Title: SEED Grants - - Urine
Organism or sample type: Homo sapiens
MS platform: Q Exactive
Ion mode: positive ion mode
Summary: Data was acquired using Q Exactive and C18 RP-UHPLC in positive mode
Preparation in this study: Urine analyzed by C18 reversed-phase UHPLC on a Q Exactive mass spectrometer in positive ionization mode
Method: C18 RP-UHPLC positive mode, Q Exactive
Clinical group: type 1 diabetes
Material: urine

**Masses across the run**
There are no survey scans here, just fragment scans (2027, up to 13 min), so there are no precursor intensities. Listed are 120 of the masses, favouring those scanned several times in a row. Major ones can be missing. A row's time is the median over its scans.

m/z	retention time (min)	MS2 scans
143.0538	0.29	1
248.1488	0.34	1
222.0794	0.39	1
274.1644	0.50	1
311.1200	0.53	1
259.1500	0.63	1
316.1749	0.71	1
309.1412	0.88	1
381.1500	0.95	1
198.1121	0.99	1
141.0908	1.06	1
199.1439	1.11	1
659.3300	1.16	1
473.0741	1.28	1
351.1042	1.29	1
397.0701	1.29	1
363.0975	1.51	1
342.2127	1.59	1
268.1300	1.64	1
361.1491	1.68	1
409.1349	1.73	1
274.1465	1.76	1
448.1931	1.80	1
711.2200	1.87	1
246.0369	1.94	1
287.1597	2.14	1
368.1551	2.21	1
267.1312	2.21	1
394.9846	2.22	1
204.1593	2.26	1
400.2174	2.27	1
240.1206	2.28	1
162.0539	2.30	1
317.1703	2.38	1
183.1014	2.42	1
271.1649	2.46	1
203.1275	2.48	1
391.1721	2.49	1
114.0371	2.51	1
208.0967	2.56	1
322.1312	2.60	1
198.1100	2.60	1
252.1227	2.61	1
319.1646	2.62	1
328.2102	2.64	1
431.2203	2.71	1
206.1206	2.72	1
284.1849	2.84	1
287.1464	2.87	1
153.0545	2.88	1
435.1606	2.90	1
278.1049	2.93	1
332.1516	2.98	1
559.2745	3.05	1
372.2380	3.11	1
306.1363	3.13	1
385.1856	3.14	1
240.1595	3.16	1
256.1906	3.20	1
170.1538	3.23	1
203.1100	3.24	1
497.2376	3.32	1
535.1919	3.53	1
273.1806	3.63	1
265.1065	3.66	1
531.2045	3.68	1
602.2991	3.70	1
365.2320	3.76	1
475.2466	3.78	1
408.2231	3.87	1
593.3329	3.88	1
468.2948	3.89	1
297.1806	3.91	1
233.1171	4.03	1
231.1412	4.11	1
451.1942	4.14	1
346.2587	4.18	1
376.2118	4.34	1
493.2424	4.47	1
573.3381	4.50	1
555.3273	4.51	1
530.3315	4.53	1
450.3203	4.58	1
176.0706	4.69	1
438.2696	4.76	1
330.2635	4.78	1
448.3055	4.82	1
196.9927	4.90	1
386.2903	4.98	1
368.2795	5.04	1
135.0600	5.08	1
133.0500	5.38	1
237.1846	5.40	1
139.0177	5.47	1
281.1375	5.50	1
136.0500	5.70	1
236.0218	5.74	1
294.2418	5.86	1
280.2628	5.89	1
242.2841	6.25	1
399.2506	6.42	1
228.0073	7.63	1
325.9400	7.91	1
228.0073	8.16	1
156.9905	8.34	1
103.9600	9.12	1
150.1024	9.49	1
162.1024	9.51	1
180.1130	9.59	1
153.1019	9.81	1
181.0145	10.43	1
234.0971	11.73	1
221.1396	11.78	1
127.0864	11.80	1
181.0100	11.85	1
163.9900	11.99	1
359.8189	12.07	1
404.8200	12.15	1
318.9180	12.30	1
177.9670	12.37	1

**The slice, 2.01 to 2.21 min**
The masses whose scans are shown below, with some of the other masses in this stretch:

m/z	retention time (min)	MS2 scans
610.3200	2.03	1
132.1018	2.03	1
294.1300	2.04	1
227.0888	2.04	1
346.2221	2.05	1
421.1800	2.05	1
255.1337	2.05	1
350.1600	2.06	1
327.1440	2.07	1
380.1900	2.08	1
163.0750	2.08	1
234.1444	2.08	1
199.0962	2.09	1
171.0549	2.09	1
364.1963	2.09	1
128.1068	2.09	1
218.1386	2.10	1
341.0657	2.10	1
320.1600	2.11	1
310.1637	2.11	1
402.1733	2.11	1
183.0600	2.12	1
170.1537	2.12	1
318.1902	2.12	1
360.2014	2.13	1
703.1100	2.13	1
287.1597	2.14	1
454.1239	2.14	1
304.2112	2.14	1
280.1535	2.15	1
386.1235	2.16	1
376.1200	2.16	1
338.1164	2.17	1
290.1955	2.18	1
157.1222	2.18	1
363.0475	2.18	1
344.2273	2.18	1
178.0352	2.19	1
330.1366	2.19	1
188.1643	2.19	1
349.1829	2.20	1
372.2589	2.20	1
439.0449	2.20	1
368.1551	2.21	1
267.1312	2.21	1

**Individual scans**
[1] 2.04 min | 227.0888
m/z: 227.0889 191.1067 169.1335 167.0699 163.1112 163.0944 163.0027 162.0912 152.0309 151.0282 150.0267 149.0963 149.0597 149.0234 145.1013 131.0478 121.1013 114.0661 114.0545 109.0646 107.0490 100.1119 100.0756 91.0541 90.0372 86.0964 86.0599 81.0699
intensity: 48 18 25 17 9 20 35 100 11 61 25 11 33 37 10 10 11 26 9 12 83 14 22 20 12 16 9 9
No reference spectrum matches. No formula scored well. Small ions: 114.0661 C4H8N3O+, 91.0541 C7H7+, 86.0599 C4H8NO+, 81.0699 C6H9+. Commonly read as 91.0541 (benzyl or tropylium), though other structures fit.

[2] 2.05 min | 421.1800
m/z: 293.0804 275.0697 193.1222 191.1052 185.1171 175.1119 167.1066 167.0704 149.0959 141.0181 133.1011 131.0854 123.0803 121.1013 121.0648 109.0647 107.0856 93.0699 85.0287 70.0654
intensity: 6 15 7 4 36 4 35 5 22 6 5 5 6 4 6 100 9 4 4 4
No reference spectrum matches. No formula scored well. Small ions: 149.0959 C10H13O+, 131.0854 C10H11+, 123.0803 C8H11O+, 121.0648 C8H9O+, 109.0647 C7H9O+, 107.0856 C8H11+.

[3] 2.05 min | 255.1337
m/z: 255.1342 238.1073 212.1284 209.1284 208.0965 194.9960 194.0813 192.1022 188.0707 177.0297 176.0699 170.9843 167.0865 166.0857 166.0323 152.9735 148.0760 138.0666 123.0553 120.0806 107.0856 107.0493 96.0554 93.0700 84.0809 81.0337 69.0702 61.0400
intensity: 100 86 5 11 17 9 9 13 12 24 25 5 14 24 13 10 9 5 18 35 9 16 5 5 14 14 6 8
The ion is C12H19N2O4+. (p = 0.98).
Peaks: 69.0702 C5H9+; 81.0337 C5H5O+; 84.0809 C5H10N+; 93.0700 C7H9+; 107.0493 C7H7O+; 107.0856 C8H11+; 120.0806 C8H10N+; 123.0553 C6H7N2O+; 148.0760 C9H10NO+; 166.0857 C9H12NO2+; 176.0699 C10H10NO2+; 188.0707 C11H10NO2+; 192.1022 C11H14NO2+; 194.0813 C10H12NO3+; 208.0965 C11H14NO3+; 209.1284 C11H17N2O2+; 212.1284 C11H18NO3+; 238.1073 C12H16NO4+; 255.1342 C12H19N2O4+ precursor

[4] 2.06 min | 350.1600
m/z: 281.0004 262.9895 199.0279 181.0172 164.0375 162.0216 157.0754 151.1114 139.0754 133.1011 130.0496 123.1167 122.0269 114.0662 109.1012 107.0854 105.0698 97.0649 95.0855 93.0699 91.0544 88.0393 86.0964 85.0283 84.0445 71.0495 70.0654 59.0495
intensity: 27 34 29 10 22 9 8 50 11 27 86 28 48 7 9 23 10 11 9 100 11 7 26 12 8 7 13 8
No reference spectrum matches. No formula scored well. Small ions: 157.0754 C10H9N2+, 133.1011 C10H13+, 130.0496 C5H8NO3+, 123.1167 C9H15+, 114.0662 C4H8N3O+, 109.1012 C8H13+, 107.0854 C8H11+, 105.0698 C8H9+, 97.0649 C6H9O+, 95.0855 C7H11+, 93.0699 C7H9+, 91.0544 C7H7+, 88.0393 C3H6NO2+, 86.0964 C5H12N+, 85.0283 C4H5O2+, 84.0445 C4H6NO+, 71.0495 C4H7O+, 70.0654 C4H8N+, 59.0495 C3H7O+. Commonly read as 86.0964 (leucine or isoleucine immonium), though other structures fit.

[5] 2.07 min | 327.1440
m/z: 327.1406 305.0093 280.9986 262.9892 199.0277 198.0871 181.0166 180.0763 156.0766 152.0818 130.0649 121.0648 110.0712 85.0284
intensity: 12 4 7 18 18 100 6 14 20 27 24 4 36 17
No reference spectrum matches. No formula scored well. Small ions: 156.0766 C6H10N3O2+, 152.0818 C7H10N3O+, 130.0649 C9H8N+, 110.0712 C5H8N3+, 85.0284 C4H5O2+. Commonly read as 130.0649 (indole methylene), 110.0712 (histidine immonium), though other structures fit.

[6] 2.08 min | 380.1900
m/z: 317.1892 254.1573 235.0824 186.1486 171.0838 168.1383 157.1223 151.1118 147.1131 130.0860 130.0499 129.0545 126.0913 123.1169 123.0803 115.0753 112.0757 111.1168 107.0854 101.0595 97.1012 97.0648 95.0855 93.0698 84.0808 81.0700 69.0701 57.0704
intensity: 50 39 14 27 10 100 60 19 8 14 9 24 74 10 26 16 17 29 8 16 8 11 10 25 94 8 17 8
Tentative composition C16H30NO9+. A better scan would help confirm this. (p = 0.66).
Peaks: 57.0704 C4H9+; 69.0701 C5H9+; 81.0700 C6H9+; 93.0698 C7H9+; 95.0855 C7H11+; 97.0648 C6H9O+; 97.1012 C7H13+; 101.0595 C5H9O2+; 107.0854 C8H11+; 111.1168 C8H15+; 115.0753 C6H11O2+; 123.0803 C8H11O+; 123.1169 C9H15+; 129.0545 C6H9O3+; 151.1118 C10H15O+; 157.1223 C9H17O2+; 168.1383 C10H18NO+; 186.1486 C10H20NO2+

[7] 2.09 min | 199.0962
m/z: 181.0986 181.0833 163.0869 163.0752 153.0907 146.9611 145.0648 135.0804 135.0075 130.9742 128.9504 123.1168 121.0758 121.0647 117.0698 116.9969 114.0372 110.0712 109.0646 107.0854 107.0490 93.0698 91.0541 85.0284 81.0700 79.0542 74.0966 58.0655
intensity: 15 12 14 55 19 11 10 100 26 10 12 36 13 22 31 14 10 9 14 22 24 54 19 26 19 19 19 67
C10H15O4+; most likely C10H14O4 as [M+H]+. No structure assigned. (p = 0.94).
Peaks: 79.0542 C6H7+; 81.0700 C6H9+; 85.0284 C4H5O2+; 91.0541 C7H7+; 93.0698 C7H9+; 107.0490 C7H7O+; 107.0854 C8H11+; 109.0646 C7H9O+; 117.0698 C9H9+; 121.0647 C8H9O+; 135.0804 C9H11O+; 145.0648 C10H9O+; 153.0907 C9H13O2+; 163.0752 C10H11O2+

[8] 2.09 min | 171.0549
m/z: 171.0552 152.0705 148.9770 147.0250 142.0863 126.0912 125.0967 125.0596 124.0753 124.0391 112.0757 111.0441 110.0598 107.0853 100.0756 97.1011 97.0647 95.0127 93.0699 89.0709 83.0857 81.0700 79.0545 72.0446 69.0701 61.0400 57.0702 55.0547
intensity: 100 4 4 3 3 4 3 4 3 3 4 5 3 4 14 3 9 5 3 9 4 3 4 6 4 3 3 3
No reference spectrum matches. No formula scored well. Small ions: 107.0853 C8H11+, 93.0699 C7H9+, 89.0709 C3H9N2O+, 79.0545 C6H7+, 55.0547 C4H7+.

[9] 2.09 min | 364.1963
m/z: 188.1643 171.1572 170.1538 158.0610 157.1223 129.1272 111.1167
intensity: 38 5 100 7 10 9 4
C16H30NO8+; most likely C16H29NO8 as [M+H]+. No structure assigned. (p = 0.94).
Peaks: 111.1167 C8H15+; 129.1272 C8H17O+; 157.1223 C9H17O2+; 158.0610 C10H8NO+; 170.1538 C10H20NO+; 188.1643 C10H22NO2+

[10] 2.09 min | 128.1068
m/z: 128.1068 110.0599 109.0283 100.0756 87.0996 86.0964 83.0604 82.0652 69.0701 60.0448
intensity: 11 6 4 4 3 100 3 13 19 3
The ion is C7H14NO+. (p = 1.00).
Chance of each structure: 0.24 3-Amino-5-methylhexanoic acid, CC(C)CC(N)CC(=O)O as [M+H-H2O]+; 0.05 4-butylazetidin-2-one, CCCCC1CC(=O)N1 as [M+H]+; 0.04 3-Amino-4-methylhexanoic acid, CCC(C)C(N)CC(=O)O as [M+H-H2O]+; 0.03 4-(2-methylpropyl)azetidin-2-one, CC(C)CC1CC(=O)N1 as [M+H]+; 0.64 other
Peaks: 69.0701 C5H9+; 82.0652 C5H8N+; 86.0964 C5H12N+; 100.0756 C5H10NO+; 128.1068 C7H14NO+ precursor

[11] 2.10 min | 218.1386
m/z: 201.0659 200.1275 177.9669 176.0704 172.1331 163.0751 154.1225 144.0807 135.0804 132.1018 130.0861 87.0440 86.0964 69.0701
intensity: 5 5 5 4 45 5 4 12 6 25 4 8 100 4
The ion is C10H20NO4+. (p = 1.00). Likely class: Carboxylic acids and derivatives.
Peaks: 69.0701 C5H9+; 86.0964 C5H12N+; 87.0440 C4H7O2+; 132.1018 C6H14NO2+; 135.0804 C9H11O+; 154.1225 C9H16NO+; 172.1331 C9H18NO2+; 200.1275 C10H18NO3+

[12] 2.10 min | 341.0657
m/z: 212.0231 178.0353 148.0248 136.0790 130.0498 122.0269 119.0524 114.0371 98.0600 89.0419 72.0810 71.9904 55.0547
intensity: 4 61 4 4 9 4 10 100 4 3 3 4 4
Tentatively Thujan-3-ol, CC(=O)NC(CSC(S)=NCCCC[S+](C)[O-])C(=O)O (C11H20N2O4S3, [M+H]+). (p = 0.63).
Chance of each structure for C11H20N2O4S3 [M+H]+: 0.63 Thujan-3-ol, CC(=O)NC(CSC(S)=NCCCC[S+](C)[O-])C(=O)O; 0.37 other
Peaks: 114.0371 C5H8NS+; 119.0524 C5H11OS+; 130.0498 C5H8NO3+; 136.0790 C5H14NOS+; 148.0248 C5H10NS2+; 178.0353 C6H12NOS2+; 212.0231 C6H14NOS3+

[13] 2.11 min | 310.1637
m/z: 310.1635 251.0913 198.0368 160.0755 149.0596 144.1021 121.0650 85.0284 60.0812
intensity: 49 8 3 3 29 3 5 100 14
The ion is C16H24NO5+. (p = 0.94). Likely class: Fatty Acyls.
Peaks: 60.0812 C3H10N+; 85.0284 C4H5O2+; 121.0650 C8H9O+; 149.0596 C9H9O2+; 251.0913 C13H15O5+; 310.1635 C16H24NO5+ precursor

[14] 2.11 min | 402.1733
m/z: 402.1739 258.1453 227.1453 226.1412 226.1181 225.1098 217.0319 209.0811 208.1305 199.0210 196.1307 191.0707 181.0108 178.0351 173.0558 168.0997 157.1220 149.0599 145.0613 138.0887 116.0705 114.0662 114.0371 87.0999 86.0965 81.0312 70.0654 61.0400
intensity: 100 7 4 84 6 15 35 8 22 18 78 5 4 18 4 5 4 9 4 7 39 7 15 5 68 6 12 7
Tentative composition C16H29NNaO9+. (p = 0.59).
Peaks: 70.0654 C4H8N+; 81.0312 C3H6NaO+; 86.0965 C5H12N+; 116.0705 C5H10NO2+; 138.0887 C6H13NNaO+; 149.0599 C9H9O2+; 157.1220 C9H17O2+; 168.0997 C7H15NNaO2+; 178.0351 C5H8NO6+; 181.0108 C6H6NaO5+; 191.0707 C11H11O3+; 196.1307 C9H19NNaO2+; 199.0210 C6H8NaO6+; 208.1305 C10H19NNaO2+; 209.0811 C11H13O4+; 217.0319 C6H10NaO7+; 225.1098 C10H18NaO4+; 226.1412 C10H21NNaO3+; 402.1739 C16H29NNaO9+ precursor

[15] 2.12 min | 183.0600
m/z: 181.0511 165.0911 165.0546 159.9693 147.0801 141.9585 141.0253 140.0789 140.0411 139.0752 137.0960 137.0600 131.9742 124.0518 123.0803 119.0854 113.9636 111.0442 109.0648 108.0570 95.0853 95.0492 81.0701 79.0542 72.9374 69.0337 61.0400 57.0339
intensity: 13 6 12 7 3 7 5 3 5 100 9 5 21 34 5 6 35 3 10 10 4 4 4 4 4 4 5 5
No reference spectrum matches. No formula scored well. Small ions: 123.0803 C8H11O+, 109.0648 C7H9O+, 57.0339 C3H5O+.

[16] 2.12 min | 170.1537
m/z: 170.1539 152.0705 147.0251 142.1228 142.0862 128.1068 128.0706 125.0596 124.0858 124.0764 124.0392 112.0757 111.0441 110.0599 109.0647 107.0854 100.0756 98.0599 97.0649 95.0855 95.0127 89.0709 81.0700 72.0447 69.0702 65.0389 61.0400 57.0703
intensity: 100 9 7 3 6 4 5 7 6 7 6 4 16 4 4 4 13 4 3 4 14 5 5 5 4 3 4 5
C10H20NO+; most likely C10H19NO as [M+H]+. No structure assigned.

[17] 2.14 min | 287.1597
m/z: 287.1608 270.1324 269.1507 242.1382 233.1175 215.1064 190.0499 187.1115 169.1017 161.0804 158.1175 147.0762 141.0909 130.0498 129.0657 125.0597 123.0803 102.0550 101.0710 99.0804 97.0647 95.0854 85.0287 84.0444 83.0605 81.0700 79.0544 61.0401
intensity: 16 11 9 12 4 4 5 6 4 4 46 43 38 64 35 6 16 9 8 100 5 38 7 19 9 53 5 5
C13H23N2O5+; most likely C13H22N2O5 as [M+H]+. No structure assigned. (p = 0.96). Likely class: Carboxylic acids and derivatives.
Peaks: 79.0544 C6H7+; 81.0700 C6H9+; 83.0605 C4H7N2+; 84.0444 C4H6NO+; 85.0287 C4H5O2+; 95.0854 C7H11+; 97.0647 C6H9O+; 99.0804 C6H11O+; 101.0710 C4H9N2O+; 102.0550 C4H8NO2+; 123.0803 C8H11O+; 125.0597 C7H9O2+; 129.0657 C5H9N2O2+; 130.0498 C5H8NO3+; 141.0909 C8H13O2+; 147.0762 C5H11N2O3+; 158.1175 C8H16NO2+; 242.1382 C12H20NO4+; 269.1507 C13H21N2O4+; 270.1324 C13H20NO5+; 287.1608 C13H23N2O5+ precursor

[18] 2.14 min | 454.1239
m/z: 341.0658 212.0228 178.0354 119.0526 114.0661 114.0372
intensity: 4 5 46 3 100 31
Tentative composition C19H26ClNNaO8+. This ion alone may not settle the call.

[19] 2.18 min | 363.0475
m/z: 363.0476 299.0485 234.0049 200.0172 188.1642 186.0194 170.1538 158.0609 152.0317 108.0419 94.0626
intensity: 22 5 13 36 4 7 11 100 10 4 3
Comes out with scan 12, and together they fit one molecule, C11H20N2O4S3, as [M+H]+ there and [M+Na]+ here. [M+Na]+ of C11H20N2O4S3, probably Thujan-3-ol, CC(=O)NC(CSC(S)=NCCCC[S+](C)[O-])C(=O)O. (p = 0.74).
Chance of each structure for C11H20N2O4S3 [M+Na]+: 0.74 Thujan-3-ol, CC(=O)NC(CSC(S)=NCCCC[S+](C)[O-])C(=O)O; 0.26 other
Peaks: 152.0317 C5H7NNaO3+; 170.1538 C10H20NO+; 200.0172 C6H11NNaOS2+; 234.0049 C6H13NNaOS3+; 299.0485 C10H16N2NaO3S2+; 363.0476 C11H20N2NaO4S3+ precursor

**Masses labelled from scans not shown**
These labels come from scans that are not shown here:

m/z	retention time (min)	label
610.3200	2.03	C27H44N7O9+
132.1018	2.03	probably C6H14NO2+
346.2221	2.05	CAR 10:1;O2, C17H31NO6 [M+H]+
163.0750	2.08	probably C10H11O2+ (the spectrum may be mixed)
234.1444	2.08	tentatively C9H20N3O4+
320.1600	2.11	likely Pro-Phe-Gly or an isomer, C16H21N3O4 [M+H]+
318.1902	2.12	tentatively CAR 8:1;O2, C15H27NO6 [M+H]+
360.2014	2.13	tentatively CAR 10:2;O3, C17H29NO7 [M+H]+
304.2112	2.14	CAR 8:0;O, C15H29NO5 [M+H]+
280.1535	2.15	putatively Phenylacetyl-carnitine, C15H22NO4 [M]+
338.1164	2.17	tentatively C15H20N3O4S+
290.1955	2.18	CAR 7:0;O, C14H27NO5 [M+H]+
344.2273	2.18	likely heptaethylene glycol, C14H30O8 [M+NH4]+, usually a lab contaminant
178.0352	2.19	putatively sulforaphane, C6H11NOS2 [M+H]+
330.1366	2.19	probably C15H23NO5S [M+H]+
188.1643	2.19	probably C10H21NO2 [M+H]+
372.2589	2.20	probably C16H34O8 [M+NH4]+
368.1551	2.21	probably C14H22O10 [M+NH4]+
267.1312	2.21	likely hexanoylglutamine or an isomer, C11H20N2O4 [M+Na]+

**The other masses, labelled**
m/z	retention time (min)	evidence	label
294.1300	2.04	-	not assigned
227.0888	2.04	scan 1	not assigned
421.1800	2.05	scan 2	not assigned
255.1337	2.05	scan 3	C12H19N2O4+
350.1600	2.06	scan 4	not assigned
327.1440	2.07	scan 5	not assigned
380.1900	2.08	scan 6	tentatively C16H30NO9+
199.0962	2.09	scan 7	probably C10H14O4 [M+H]+
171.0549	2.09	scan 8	not assigned
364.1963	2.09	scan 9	probably C16H29NO8 [M+H]+
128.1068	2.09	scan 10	C7H14NO+
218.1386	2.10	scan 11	C10H20NO4+
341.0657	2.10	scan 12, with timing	probably [M+H]+ of the molecule that gives 363.0475 (likely Thujan-3-ol)
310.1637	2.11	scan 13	C16H24NO5+
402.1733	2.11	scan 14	tentatively C16H29NNaO9+
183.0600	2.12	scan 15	not assigned
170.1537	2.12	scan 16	probably C10H19NO [M+H]+
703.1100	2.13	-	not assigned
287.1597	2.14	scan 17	probably C13H22N2O5 [M+H]+
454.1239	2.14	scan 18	tentatively C19H26ClNNaO8+
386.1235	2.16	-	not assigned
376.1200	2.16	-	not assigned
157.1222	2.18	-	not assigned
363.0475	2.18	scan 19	likely Thujan-3-ol, C11H20N2O4S3 [M+Na]+
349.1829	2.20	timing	probably [M+Na]+ of the molecule that gives 344.2273 (likely heptaethylene glycol), usually a lab contaminant
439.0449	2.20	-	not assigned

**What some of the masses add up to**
- At 2.18 min, 2 masses probably come from one molecule, likely Thujan-3-ol (C11H20N2O4S3): 363.0475 [M+Na]+ and 341.0657 [M+H]+.
- At 2.18 min, 2 masses probably come from one molecule, likely heptaethylene glycol (C14H30O8), usually a lab contaminant: 344.2273 [M+NH4]+ and 349.1829 [M+Na]+.